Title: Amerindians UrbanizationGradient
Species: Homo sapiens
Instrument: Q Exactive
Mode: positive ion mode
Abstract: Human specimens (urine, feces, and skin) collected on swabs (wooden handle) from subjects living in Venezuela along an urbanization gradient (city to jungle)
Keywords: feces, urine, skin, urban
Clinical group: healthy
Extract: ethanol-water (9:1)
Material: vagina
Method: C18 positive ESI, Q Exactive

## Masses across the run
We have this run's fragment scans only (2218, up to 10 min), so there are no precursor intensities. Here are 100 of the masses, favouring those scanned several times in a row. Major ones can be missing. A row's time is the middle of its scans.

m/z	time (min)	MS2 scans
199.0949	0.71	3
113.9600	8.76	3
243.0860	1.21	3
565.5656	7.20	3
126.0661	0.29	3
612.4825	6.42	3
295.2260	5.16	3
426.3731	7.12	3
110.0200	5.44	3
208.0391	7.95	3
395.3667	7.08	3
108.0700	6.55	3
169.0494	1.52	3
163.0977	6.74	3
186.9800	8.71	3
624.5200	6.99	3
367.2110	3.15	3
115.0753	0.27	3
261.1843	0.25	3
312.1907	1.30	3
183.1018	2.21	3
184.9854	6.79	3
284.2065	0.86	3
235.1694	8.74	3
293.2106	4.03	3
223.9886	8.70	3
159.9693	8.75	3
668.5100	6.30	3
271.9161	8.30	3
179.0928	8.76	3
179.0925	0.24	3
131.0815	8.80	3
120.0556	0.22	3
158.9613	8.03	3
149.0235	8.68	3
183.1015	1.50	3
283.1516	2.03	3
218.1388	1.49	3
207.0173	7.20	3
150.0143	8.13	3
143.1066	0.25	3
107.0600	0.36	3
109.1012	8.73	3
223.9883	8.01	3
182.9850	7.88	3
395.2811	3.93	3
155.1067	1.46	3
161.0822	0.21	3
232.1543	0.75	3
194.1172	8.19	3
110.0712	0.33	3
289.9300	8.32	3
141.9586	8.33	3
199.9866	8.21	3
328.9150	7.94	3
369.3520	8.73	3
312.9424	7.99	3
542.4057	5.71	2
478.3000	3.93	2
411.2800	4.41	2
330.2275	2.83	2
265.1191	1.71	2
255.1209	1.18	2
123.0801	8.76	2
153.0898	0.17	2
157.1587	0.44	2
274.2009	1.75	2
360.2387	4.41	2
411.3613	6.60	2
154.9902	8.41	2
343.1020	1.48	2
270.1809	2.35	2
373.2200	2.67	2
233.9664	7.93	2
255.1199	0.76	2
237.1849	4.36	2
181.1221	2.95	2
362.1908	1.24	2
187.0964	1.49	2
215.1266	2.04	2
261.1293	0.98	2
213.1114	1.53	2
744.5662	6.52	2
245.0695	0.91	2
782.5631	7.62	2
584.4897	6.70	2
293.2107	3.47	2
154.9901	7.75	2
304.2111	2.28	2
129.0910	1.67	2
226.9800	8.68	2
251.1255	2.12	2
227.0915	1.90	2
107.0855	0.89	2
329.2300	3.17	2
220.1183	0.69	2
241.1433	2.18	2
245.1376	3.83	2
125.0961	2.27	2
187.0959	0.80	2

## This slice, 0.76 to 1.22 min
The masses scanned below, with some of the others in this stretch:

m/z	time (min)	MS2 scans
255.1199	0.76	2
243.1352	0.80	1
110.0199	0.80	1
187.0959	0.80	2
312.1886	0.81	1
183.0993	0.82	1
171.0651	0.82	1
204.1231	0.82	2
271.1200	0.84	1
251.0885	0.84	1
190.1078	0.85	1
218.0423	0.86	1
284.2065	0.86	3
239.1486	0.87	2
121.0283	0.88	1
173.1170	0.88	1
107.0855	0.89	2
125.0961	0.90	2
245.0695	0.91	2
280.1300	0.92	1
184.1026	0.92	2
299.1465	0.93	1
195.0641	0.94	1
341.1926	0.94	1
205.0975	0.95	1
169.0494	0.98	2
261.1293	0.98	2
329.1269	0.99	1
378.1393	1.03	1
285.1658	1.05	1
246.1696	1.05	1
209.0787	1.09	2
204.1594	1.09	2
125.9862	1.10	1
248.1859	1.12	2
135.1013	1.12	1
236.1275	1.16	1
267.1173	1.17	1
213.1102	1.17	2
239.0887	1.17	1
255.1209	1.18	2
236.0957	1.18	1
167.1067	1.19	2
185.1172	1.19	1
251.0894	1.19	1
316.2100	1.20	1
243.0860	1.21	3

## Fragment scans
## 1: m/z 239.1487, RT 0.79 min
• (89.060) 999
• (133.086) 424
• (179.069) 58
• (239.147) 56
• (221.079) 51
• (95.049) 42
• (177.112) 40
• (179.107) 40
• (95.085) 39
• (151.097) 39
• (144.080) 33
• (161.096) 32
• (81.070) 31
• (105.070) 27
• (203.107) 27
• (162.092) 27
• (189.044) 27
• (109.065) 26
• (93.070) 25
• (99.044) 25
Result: Likely pentaethylene glycol, OCCOCCOCCOCCOCCO (C10H22O6, [M+H]+). Estimated probability 0.86.
Fragment ions:
  239.147: C10H23O6+ (precursor)
  177.112: C8H17O4+
  95.049: C6H7O+
  89.060: C4H9O2+
Structure candidates for C10H22O6 [M+H]+, most likely first:
  pentaethylene glycol, OCCOCCOCCOCCOCCO: 86%
  something else: 14%

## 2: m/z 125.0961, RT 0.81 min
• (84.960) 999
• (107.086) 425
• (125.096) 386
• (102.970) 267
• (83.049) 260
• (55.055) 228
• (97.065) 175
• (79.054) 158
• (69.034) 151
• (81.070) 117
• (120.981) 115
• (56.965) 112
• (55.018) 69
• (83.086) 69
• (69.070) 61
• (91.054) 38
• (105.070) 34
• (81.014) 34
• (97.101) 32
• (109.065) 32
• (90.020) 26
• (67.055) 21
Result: Best ion formula, uncertain: C8H13O+. May be an in-source fragment. Estimated probability 0.89.
Fragment ions:
  107.086: C8H11+
  97.065: C6H9O+
  83.086: C6H11+
  83.049: C5H7O+
  81.070: C6H9+
  79.054: C6H7+
  69.070: C5H9+
  69.034: C4H5O+
  55.055: C4H7+
  55.018: C3H3O+

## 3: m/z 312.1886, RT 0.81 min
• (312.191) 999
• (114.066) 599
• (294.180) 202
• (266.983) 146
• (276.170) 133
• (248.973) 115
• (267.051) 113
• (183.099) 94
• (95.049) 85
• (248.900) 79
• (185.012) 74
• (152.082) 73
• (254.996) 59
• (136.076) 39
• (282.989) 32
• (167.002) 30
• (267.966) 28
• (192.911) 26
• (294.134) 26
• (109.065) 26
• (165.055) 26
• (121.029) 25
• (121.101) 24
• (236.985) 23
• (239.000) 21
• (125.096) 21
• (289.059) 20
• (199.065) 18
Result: Small ions: 114.066 C4H8N3O+, 95.049 C6H7O+.

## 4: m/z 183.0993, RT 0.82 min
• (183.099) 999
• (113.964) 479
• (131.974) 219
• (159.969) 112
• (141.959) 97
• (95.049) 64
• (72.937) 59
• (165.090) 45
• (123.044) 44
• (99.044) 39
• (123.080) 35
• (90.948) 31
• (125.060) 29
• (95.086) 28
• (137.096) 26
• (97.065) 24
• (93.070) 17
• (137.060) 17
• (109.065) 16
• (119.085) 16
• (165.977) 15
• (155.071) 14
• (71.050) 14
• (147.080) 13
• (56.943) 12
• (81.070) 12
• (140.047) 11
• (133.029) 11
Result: Best ion formula, uncertain: C6H11N6O+. A better scan would help confirm this.

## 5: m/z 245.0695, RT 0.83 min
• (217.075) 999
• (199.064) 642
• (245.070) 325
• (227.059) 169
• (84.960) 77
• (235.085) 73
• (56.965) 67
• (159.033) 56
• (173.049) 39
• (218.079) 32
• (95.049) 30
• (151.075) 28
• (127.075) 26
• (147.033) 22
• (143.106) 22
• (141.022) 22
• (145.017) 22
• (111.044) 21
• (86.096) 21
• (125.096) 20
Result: Reads as metal adduct ion. Estimated probability 0.85.

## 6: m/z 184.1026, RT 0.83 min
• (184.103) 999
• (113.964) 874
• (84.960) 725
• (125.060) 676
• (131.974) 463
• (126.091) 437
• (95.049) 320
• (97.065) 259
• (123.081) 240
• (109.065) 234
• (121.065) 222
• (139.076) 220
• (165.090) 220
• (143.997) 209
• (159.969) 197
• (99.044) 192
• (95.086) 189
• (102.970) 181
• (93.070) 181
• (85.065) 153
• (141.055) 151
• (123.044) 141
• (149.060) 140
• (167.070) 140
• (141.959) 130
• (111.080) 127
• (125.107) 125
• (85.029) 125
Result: No confident match or formula.

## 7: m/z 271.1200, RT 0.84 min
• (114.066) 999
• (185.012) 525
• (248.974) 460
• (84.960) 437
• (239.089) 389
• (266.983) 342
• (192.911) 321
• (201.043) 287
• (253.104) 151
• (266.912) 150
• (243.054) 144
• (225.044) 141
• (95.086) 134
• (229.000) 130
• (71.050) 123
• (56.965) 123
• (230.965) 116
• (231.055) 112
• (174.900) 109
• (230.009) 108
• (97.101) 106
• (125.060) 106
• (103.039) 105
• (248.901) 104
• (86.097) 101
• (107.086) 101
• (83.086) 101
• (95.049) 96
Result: Small ions: 125.060 C7H9O2+, 107.086 C8H11+, 97.101 C7H13+, 95.086 C7H11+, 95.049 C6H7O+, 86.097 C5H12N+, 83.086 C6H11+, 71.050 C4H7O+.

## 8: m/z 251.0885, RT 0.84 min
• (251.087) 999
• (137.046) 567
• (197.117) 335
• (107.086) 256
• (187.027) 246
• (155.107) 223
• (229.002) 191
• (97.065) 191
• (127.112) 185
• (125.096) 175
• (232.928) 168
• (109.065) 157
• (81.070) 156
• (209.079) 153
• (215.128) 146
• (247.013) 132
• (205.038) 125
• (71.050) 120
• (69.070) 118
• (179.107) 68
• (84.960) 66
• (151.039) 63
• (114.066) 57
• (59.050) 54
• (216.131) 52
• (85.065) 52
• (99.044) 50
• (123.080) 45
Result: Mass differences fit C2H2O to 209.079. Small ions: 155.107 C9H15O2+, 137.046 C5H5N4O+, 127.112 C8H15O+, 114.066 C4H8N3O+, 109.065 C7H9O+, 107.086 C8H11+, 99.044 C5H7O2+, 97.065 C6H9O+, 85.065 C5H9O+, 81.070 C6H9+, 71.050 C4H7O+, 69.070 C5H9+, 59.050 C3H7O+.

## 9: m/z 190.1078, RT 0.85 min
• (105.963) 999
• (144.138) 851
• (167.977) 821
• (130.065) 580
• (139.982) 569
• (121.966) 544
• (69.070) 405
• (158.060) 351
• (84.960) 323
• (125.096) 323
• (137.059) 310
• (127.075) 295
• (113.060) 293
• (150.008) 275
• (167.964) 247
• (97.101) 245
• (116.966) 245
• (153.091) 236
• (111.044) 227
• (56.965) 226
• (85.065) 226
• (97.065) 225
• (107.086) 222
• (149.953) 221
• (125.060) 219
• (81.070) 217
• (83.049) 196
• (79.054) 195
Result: C8H16NO4+; most likely C8H12O4 as [M+NH4]+. No structure assigned. Much of the strong signal is not assigned to this ion.

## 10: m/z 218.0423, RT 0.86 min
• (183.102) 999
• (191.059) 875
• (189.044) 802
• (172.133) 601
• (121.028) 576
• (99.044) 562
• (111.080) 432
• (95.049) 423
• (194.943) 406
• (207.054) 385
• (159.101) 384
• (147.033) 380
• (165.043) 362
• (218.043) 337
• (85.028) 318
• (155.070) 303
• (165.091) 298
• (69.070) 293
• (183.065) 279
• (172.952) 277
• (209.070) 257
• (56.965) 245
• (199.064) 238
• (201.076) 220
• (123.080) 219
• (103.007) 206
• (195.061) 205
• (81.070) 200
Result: Best ion formula, uncertain: C9H9NNaO4+. Another ion of the same compound would help confirm this. Much of the strong signal is not assigned to this ion.

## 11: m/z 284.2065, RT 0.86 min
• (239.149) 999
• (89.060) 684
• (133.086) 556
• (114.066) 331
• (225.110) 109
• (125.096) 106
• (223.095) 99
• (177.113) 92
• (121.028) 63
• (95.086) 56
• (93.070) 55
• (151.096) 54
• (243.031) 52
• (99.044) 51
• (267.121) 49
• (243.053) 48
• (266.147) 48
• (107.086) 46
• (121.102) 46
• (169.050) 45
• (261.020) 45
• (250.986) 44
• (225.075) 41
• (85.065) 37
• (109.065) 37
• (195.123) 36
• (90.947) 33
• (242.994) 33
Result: C12H30NO6+; most likely C12H26O6 as [M+NH4]+. No structure assigned. Estimated probability 0.85.
Fragment ions:
  239.149: C10H23O6+
  151.096: C6H15O4+
  107.086: C8H11+
  99.044: C5H7O2+
  95.086: C7H11+
  93.070: C7H9+
  89.060: C4H9O2+
Structure candidates for C12H26O6 [M+NH4]+, most likely first:
  3,6,9,12,15-Pentaoxaheptadecan-1-ol, CCOCCOCCOCCOCCOCCO: 54%
  something else: 46%

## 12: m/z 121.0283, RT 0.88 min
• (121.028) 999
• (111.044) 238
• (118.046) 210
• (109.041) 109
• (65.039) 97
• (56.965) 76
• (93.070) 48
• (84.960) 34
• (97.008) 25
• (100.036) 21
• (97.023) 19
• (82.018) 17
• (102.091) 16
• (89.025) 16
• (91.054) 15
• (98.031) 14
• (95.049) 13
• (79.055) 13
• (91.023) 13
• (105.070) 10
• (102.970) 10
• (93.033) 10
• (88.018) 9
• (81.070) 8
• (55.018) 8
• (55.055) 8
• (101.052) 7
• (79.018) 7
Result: Best ion formula, uncertain: C7H5O2+.

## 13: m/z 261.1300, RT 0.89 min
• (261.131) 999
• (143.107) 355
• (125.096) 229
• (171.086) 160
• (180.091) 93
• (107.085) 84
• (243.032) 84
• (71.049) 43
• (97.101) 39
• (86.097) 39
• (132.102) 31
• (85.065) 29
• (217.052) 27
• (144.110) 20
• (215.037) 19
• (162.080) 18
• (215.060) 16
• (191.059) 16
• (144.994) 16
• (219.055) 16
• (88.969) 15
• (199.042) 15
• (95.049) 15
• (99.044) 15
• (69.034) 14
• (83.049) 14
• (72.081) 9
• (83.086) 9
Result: Small ions: 107.085 C8H11+, 97.101 C7H13+, 85.065 C5H9O+, 71.049 C4H7O+.

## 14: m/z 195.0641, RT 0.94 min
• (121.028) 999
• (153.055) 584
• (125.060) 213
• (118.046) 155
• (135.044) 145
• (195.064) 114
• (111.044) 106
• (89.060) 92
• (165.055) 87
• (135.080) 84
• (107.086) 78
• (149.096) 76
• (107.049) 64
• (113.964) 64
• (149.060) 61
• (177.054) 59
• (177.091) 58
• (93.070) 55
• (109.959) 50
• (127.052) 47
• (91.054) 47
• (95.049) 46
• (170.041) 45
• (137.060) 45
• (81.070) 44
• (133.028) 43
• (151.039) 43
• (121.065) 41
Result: Best ion formula, uncertain: C10H11O4+. Estimated probability 0.83.
Fragment ions:
  195.064: C10H11O4+ (precursor)
  177.054: C10H9O3+
  165.055: C9H9O3+
  153.055: C8H9O3+
  151.039: C8H7O3+
  149.060: C9H9O2+
  137.060: C8H9O2+
  135.044: C8H7O2+
  133.028: C8H5O2+
  125.060: C7H9O2+
  121.065: C8H9O+
  121.028: C7H5O2+
  111.044: C6H7O2+
  107.086: C8H11+
  107.049: C7H7O+
  95.049: C6H7O+
  93.070: C7H9+
  91.054: C7H7+
  81.070: C6H9+

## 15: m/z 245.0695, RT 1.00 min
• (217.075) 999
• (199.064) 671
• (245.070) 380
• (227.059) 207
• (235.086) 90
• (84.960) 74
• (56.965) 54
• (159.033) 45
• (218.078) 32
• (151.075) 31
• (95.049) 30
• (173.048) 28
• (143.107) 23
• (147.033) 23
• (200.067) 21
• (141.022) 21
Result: Reads as metal adduct ion. Estimated probability 0.85.

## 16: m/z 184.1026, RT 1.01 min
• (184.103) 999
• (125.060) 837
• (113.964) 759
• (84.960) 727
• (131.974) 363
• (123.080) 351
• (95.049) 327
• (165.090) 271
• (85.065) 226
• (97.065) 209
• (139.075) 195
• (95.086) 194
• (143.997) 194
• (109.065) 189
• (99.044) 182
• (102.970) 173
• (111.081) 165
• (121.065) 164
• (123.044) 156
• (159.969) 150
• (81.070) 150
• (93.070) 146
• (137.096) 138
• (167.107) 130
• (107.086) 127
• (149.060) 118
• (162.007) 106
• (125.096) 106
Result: Best ion formula, uncertain: C6H11N6O+. The selected precursor is its M+1 isotope peak.

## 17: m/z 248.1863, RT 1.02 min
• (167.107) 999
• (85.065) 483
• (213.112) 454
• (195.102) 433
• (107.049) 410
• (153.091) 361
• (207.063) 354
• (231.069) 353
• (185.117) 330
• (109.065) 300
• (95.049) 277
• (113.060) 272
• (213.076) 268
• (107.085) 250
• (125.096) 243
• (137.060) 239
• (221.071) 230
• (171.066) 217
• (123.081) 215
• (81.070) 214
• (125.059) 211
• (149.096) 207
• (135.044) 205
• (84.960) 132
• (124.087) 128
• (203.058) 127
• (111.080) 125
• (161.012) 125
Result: C12H26NO4+; most likely C12H22O4 as [M+NH4]+. No structure assigned. Estimated probability 0.82.
Fragment ions:
  185.117: C10H17O3+
  167.107: C10H15O2+
  153.091: C9H13O2+
  149.096: C10H13O+
  125.059: C7H9O2+
  113.060: C6H9O2+
  111.080: C7H11O+
  109.065: C7H9O+
  107.085: C8H11+
  107.049: C7H7O+
  95.049: C6H7O+
  85.065: C5H9O+
  81.070: C6H9+

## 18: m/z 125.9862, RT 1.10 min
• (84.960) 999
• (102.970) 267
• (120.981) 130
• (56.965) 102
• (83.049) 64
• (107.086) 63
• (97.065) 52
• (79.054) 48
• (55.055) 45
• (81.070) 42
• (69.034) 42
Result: Reads as calcium adduct ion (CaC3H4NO2+). Estimated probability 0.65.

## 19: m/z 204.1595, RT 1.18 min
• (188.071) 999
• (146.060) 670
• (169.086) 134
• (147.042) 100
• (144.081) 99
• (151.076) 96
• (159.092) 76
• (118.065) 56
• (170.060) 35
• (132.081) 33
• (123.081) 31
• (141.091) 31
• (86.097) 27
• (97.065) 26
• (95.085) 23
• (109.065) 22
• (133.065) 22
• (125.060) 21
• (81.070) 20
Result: Best ion formula, uncertain: C10H22NO3+. A better scan would help confirm this. Much of the strong signal is not assigned to this ion.

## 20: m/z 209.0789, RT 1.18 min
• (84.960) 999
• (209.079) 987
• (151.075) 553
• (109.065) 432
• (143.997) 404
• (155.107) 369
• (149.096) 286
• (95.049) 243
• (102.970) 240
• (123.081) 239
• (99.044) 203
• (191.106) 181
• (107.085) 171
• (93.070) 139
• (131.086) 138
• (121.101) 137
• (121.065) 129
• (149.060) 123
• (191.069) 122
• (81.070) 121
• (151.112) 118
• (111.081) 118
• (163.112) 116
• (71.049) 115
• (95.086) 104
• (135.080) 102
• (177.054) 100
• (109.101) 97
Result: Best ion formula, uncertain: C9H14NaO4+. Another ion of the same compound would help confirm this.

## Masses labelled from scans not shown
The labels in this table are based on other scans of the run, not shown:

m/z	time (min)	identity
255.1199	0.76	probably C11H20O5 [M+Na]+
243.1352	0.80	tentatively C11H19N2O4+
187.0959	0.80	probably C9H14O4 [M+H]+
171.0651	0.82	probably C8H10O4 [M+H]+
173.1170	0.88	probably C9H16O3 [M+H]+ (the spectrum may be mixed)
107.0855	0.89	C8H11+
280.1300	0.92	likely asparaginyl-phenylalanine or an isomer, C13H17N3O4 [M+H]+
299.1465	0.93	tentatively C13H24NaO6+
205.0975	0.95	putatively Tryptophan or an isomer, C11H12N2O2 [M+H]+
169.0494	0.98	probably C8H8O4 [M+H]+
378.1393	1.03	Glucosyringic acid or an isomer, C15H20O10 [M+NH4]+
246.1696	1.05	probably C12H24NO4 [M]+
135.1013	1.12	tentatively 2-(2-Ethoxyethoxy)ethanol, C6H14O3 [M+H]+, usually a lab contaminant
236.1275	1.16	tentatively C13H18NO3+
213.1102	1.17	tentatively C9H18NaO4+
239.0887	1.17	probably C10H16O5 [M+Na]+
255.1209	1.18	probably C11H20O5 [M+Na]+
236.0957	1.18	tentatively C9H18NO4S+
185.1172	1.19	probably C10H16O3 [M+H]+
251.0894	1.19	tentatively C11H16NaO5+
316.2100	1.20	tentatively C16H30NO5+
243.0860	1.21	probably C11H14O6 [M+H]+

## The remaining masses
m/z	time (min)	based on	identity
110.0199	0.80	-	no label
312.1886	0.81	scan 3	no label
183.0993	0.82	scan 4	tentatively C6H11N6O+
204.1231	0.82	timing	probably [M+NH4]+ of the molecule that gives 187.0959 (C9H14O4)
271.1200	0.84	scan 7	no label
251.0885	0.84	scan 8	no label
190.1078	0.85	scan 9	probably C8H12O4 [M+NH4]+ (the spectrum may be mixed)
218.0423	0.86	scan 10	tentatively C9H9NNaO4+ (the spectrum may be mixed)
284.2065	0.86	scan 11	probably C12H26O6 [M+NH4]+
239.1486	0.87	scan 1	likely pentaethylene glycol, C10H22O6 [M+H]+, usually a lab contaminant
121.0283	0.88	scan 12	tentatively C7H5O2+
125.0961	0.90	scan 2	tentatively C8H13O+
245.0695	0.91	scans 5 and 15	probably a metal adduct ion
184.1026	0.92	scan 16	perhaps an isotope peak of C6H11N6O+
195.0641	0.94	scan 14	tentatively C10H11O4+
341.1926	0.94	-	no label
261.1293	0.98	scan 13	no label
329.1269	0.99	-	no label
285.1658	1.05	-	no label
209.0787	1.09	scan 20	tentatively C9H14NaO4+
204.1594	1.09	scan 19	tentatively C10H22NO3+ (the spectrum may be mixed)
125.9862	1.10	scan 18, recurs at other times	probably a calcium adduct ion (perhaps background, or a peak's tail)
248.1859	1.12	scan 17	probably C12H22O4 [M+NH4]+
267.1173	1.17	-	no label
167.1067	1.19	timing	probably [M+H-H2O]+ of the molecule that gives 185.1172 (C10H16O3)

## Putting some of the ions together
- At 0.80 min, 2 masses probably come from one molecule, C9H14O4: 187.0959 [M+H]+ and 204.1231 [M+NH4]+.
- At 1.19 min, 2 masses probably come from one molecule, C10H16O3: 185.1172 [M+H]+ and 167.1067 [M+H-H2O]+.